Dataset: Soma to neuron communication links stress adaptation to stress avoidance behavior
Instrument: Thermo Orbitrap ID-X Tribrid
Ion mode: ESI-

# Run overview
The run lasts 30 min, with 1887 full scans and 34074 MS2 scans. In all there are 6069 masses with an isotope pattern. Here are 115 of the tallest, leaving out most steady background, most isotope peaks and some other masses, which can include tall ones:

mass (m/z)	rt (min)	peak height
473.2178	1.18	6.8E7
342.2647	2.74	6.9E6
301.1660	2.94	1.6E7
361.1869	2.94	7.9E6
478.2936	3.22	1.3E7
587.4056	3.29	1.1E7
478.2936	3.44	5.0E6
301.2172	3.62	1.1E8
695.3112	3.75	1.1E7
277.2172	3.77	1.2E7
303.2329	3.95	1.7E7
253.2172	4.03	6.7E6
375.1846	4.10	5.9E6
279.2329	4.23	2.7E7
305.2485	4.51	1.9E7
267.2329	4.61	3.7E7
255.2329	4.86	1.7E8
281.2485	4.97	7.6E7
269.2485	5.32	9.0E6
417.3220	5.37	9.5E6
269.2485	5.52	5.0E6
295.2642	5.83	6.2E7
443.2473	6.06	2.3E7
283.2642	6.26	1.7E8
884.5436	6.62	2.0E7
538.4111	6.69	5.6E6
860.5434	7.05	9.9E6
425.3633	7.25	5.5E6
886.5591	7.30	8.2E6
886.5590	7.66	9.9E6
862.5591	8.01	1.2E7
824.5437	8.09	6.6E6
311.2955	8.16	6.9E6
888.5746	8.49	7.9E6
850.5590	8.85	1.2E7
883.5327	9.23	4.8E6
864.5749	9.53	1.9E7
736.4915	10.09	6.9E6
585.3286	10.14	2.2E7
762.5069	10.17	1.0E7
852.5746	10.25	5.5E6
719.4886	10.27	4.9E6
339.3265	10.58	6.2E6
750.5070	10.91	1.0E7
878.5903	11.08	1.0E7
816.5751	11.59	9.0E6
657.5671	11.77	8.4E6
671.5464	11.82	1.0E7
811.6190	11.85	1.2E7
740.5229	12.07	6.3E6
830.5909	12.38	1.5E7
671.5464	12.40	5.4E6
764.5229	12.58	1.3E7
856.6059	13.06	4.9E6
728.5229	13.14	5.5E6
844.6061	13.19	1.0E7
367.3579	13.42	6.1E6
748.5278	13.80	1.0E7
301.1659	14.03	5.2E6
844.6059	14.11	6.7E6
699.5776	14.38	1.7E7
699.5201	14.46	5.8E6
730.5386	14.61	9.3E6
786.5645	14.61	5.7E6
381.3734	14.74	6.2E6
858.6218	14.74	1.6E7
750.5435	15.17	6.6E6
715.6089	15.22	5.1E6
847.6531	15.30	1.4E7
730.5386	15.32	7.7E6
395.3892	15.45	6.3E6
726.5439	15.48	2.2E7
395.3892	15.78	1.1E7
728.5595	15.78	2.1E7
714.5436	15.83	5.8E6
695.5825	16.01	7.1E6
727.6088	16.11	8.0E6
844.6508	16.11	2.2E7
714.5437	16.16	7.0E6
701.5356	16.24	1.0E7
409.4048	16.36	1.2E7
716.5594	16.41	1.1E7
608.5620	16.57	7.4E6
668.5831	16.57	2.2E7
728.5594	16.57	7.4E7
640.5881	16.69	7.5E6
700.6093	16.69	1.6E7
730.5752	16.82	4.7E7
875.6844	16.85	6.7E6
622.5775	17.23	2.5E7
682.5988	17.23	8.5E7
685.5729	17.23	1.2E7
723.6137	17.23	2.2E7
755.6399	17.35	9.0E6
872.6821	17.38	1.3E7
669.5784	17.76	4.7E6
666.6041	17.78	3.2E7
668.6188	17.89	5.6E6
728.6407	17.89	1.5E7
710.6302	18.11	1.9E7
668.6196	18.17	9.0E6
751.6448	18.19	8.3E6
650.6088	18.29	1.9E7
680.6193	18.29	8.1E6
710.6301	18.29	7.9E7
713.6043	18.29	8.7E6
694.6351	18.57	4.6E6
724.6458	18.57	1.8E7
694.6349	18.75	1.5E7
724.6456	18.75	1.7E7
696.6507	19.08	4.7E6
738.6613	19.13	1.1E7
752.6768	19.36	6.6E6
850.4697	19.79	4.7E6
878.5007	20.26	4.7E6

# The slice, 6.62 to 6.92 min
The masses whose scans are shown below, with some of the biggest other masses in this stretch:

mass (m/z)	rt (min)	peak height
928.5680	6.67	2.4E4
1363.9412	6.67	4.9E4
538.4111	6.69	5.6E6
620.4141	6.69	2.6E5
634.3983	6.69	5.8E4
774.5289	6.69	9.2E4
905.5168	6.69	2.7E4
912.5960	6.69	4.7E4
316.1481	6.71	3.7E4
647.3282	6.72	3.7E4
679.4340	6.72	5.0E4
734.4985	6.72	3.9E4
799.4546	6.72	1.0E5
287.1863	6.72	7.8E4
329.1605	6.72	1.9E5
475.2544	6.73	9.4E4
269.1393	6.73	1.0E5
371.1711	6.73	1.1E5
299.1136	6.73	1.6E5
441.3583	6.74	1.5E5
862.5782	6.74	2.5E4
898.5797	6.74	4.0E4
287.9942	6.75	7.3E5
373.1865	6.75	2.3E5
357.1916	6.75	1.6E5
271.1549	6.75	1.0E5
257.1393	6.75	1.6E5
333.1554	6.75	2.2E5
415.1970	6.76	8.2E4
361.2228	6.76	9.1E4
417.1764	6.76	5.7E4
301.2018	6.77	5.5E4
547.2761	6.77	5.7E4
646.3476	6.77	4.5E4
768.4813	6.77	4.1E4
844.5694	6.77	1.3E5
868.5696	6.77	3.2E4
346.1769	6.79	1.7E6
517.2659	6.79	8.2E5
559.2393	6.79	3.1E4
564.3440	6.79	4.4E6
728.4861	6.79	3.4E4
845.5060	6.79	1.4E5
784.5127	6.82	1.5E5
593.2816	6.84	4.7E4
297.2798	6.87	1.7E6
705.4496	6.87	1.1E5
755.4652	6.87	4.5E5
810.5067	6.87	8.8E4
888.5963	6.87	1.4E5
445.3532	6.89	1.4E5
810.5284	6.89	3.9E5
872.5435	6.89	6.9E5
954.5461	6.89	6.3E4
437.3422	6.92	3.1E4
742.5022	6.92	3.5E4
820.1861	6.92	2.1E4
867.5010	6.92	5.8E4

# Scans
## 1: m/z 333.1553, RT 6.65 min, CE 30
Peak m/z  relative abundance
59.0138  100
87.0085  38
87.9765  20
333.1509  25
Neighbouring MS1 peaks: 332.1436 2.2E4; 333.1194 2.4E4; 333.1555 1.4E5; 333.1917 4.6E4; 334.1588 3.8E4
The ion is C15H25O8-. A better scan would help confirm this.
Peak assignments: 87.0085 C3H3O3-; 59.0138 C2H3O2-

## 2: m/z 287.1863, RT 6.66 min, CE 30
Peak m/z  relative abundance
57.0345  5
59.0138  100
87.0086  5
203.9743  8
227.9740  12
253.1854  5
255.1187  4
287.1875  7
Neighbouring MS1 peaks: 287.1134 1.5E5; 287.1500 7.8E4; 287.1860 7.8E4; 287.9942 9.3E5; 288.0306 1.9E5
Tentative composition C15H27O5-. Another ion of the same compound would help confirm this. The spectrum may be mixed.
Peak assignments: 287.1875 precursor; 87.0086 C3H3O3-; 59.0138 C2H3O2-; 57.0345 C3H5O-

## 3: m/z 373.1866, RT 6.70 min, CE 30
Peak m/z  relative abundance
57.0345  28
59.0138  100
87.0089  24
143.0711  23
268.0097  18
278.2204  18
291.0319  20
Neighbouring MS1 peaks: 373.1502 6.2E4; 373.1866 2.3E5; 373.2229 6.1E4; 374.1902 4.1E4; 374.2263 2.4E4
The ion is C18H29O8-.
Peak assignments: 143.0711 C7H11O3-; 87.0089 C3H3O3-; 59.0138 C2H3O2-; 57.0345 C3H5O-

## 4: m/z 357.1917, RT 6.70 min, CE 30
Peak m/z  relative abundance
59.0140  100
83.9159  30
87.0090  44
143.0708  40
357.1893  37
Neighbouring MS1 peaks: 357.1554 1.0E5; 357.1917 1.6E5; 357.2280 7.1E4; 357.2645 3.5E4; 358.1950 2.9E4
The ion is C18H29O7-.
Peak assignments: 357.1893 precursor; 143.0708 C7H11O3-; 87.0090 C3H3O3-; 59.0140 C2H3O2-

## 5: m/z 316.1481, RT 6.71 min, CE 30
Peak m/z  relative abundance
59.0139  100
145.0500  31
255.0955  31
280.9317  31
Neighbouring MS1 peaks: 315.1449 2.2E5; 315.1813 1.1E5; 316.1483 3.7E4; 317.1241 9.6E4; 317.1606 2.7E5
Tentative composition C15H23O7-. What was isolated is the M+1 isotope of that ion.

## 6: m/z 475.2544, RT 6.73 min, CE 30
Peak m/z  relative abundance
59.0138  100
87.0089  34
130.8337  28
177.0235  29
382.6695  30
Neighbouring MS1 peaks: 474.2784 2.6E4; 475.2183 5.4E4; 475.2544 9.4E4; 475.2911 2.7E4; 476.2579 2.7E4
Tentative composition C23H39O10-. The spectrum may be mixed.
Peak assignments: 87.0089 C3H3O3-; 59.0138 C2H3O2-

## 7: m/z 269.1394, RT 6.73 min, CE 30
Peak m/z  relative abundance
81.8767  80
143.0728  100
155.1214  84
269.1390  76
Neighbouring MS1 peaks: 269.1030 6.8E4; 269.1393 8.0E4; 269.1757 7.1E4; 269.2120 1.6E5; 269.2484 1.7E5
Tentative composition C14H21O5-. A better scan would help confirm this. The spectrum may be mixed.

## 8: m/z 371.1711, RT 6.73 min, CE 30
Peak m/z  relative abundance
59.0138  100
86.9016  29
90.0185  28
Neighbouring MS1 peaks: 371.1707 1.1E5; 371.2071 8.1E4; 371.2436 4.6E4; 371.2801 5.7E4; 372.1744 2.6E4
The ion is C18H27O8-. A better scan would help confirm this. The spectrum may be mixed.
Peak assignments: 59.0138 C2H3O2-

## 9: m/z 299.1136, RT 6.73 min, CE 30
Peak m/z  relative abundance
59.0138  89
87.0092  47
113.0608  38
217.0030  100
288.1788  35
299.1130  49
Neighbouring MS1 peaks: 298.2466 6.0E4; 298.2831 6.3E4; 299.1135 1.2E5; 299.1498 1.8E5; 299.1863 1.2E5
Tentative composition C14H19O7-. A better scan would help confirm this. The spectrum may be mixed.
Peak assignments: 299.1130 precursor; 113.0608 C6H9O2-; 87.0092 C3H3O3-; 59.0138 C2H3O2-

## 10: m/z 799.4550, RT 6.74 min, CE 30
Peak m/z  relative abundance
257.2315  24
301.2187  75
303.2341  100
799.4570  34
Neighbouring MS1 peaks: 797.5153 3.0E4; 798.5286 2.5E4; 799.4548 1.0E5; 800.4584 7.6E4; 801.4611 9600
Likely formula C45H69O10P ([M-H]-, ion C45H68O10P-).

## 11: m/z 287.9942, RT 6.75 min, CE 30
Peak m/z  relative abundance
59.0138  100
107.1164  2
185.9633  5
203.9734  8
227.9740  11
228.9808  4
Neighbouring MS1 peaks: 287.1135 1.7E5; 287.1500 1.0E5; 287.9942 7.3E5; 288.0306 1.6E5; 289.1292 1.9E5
Neutral losses: C2H4O2 to 227.9740. Formula candidates: C8H8N3O5P2-, score 0.51; C6H11NO8PS-, score 0.24. The first would be C8H9N3O5P2 as [M-H]-. If C8H8N3O5P2-: assigned ions: 227.9740 C6H4N3O3P2-, 203.9734 C4H4N3O3P2-, 59.0138 C2H3O2-.

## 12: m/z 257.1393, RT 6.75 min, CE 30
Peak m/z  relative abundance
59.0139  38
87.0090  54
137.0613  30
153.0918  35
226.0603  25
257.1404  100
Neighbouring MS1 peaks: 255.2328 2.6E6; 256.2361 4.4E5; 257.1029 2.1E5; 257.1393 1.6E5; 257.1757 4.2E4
The ion is C13H21O5-.
Peak assignments: 257.1404 precursor; 153.0918 C9H13O2-; 137.0613 C8H9O2-; 87.0090 C3H3O3-; 59.0139 C2H3O2-

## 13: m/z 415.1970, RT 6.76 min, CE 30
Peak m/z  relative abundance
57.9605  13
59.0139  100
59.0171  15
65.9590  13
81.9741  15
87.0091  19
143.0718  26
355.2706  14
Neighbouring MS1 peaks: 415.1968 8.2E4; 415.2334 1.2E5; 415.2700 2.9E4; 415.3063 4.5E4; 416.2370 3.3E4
Tentative composition C20H31O9-. The spectrum may be mixed.
Peak assignments: 143.0718 C7H11O3-; 87.0091 C3H3O3-; 59.0139 C2H3O2-

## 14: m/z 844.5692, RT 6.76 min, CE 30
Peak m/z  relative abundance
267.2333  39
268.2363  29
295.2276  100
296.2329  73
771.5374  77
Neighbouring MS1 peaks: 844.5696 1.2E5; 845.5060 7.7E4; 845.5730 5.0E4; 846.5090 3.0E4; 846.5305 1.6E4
The ion is C45H83NO11P-. A better scan would help confirm this.

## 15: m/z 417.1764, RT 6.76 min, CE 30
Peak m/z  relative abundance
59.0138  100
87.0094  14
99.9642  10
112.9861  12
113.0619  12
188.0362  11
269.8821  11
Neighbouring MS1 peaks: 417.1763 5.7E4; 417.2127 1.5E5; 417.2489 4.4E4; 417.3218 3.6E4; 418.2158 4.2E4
The ion is C19H29O10-. A better scan would help confirm this. The spectrum may be mixed.
Peak assignments: 87.0094 C3H3O3-; 59.0138 C2H3O2-

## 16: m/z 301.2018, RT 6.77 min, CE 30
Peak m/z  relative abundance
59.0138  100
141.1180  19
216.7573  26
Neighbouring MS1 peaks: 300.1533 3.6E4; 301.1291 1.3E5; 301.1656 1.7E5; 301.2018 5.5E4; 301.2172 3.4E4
Tentative composition C16H29O5-. The spectrum may be mixed.
Peak assignments: 59.0138 C2H3O2-

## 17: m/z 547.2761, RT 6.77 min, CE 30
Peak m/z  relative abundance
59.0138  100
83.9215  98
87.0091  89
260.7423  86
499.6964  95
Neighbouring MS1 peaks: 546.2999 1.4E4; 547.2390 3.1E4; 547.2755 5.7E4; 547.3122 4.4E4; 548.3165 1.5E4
Tentative composition C26H43O12-. Another ion of the same compound would help confirm this. Some main peaks are unassigned, so the spectrum may be mixed. The spectrum may be mixed.

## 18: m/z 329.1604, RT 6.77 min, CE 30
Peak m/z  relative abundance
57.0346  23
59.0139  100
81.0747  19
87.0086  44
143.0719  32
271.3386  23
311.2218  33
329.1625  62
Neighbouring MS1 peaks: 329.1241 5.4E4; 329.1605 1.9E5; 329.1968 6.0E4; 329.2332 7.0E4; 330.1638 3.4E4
The ion is C16H25O7-. A better scan would help confirm this. The spectrum may be mixed.
Peak assignments: 329.1625 precursor; 143.0719 C7H11O3-; 87.0086 C3H3O3-; 59.0139 C2H3O2-; 57.0346 C3H5O-

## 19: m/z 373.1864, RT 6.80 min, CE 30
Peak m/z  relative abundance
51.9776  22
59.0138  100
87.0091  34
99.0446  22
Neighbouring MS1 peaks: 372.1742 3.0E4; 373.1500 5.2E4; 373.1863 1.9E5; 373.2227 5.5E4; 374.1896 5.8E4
The ion is C18H29O8-.
Peak assignments: 99.0446 C5H7O2-; 87.0091 C3H3O3-; 59.0138 C2H3O2-

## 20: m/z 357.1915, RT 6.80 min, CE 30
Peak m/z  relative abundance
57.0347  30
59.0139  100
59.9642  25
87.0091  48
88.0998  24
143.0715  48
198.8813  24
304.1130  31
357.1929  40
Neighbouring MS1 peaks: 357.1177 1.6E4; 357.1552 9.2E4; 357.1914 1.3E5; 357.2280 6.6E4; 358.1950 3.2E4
The ion is C18H29O7-.
Peak assignments: 357.1929 precursor; 143.0715 C7H11O3-; 87.0091 C3H3O3-; 59.0139 C2H3O2-; 57.0347 C3H5O-

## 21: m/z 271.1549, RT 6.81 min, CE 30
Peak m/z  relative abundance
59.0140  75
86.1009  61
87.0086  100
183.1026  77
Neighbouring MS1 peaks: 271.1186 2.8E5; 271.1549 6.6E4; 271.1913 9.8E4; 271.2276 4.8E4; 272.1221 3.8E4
The ion is C14H23O5-.
Peak assignments: 183.1026 C10H15O3- loss of C4H8O2; 87.0086 C3H3O3-; 59.0140 C2H3O2-

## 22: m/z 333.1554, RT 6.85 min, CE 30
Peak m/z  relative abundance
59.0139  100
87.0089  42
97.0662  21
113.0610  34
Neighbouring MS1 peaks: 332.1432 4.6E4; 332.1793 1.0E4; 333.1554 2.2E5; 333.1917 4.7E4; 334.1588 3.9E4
The ion is C15H25O8-.
Peak assignments: 113.0610 C6H9O2-; 97.0662 C6H9O-; 87.0089 C3H3O3-; 59.0139 C2H3O2-

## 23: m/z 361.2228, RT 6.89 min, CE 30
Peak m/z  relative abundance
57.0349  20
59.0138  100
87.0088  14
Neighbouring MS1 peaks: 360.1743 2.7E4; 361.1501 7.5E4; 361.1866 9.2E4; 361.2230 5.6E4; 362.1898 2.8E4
The ion is C18H33O7-.
Peak assignments: 87.0088 C3H3O3-; 59.0138 C2H3O2-; 57.0349 C3H5O-

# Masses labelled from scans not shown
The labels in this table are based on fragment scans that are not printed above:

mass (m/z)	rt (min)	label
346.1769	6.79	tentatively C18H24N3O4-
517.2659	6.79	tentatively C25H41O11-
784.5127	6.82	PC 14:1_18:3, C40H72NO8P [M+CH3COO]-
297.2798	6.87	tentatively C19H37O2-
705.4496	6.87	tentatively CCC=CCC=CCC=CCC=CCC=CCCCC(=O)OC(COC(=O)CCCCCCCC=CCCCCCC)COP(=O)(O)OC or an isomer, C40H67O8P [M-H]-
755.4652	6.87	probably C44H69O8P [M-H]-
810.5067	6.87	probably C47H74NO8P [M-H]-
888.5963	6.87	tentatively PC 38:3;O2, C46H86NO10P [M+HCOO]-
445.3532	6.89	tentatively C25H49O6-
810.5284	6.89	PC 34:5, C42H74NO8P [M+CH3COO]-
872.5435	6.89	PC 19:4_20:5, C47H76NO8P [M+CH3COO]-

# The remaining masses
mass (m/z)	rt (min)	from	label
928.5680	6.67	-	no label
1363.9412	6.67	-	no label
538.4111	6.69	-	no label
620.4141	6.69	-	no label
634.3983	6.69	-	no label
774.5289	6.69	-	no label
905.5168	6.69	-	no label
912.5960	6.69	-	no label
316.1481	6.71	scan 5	perhaps an isotope peak of C15H23O7-
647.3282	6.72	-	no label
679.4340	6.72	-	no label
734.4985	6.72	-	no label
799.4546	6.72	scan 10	probably C45H69O10P [M-H]-
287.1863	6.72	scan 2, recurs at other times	tentatively C15H27O5- (the spectrum may be mixed) (perhaps background, or a peak's tail)
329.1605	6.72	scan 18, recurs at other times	probably C16H25O7- (the spectrum may be mixed) (perhaps background, or a peak's tail)
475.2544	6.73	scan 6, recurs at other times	tentatively C23H39O10- (the spectrum may be mixed) (perhaps background, or a peak's tail)
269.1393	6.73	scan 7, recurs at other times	tentatively C14H21O5- (the spectrum may be mixed) (perhaps background, or a peak's tail)
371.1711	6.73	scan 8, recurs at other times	probably C18H27O8- (the spectrum may be mixed) (perhaps background, or a peak's tail)
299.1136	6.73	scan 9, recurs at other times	tentatively C14H19O7- (the spectrum may be mixed) (perhaps background, or a peak's tail)
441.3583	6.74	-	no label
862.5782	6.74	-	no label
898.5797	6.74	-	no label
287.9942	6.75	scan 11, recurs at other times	no label (perhaps background, or a peak's tail)
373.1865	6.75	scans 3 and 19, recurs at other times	C18H29O8- (perhaps background, or a peak's tail)
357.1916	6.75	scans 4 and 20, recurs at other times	C18H29O7- (perhaps background, or a peak's tail)
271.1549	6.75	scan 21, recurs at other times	C14H23O5- (perhaps background, or a peak's tail)
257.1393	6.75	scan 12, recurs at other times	C13H21O5- (perhaps background, or a peak's tail)
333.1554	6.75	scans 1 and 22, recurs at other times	probably C15H25O8- (perhaps background, or a peak's tail)
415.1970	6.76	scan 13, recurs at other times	tentatively C20H31O9- (the spectrum may be mixed) (perhaps background, or a peak's tail)
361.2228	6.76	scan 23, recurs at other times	C18H33O7- (perhaps background, or a peak's tail)
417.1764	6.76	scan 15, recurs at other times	probably C19H29O10- (the spectrum may be mixed) (perhaps background, or a peak's tail)
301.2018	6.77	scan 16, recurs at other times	tentatively C16H29O5- (the spectrum may be mixed) (perhaps background, or a peak's tail)
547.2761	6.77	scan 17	tentatively C26H43O12- (the spectrum may be mixed)
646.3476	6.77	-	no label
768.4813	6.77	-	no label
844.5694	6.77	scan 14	probably C45H83NO11P-
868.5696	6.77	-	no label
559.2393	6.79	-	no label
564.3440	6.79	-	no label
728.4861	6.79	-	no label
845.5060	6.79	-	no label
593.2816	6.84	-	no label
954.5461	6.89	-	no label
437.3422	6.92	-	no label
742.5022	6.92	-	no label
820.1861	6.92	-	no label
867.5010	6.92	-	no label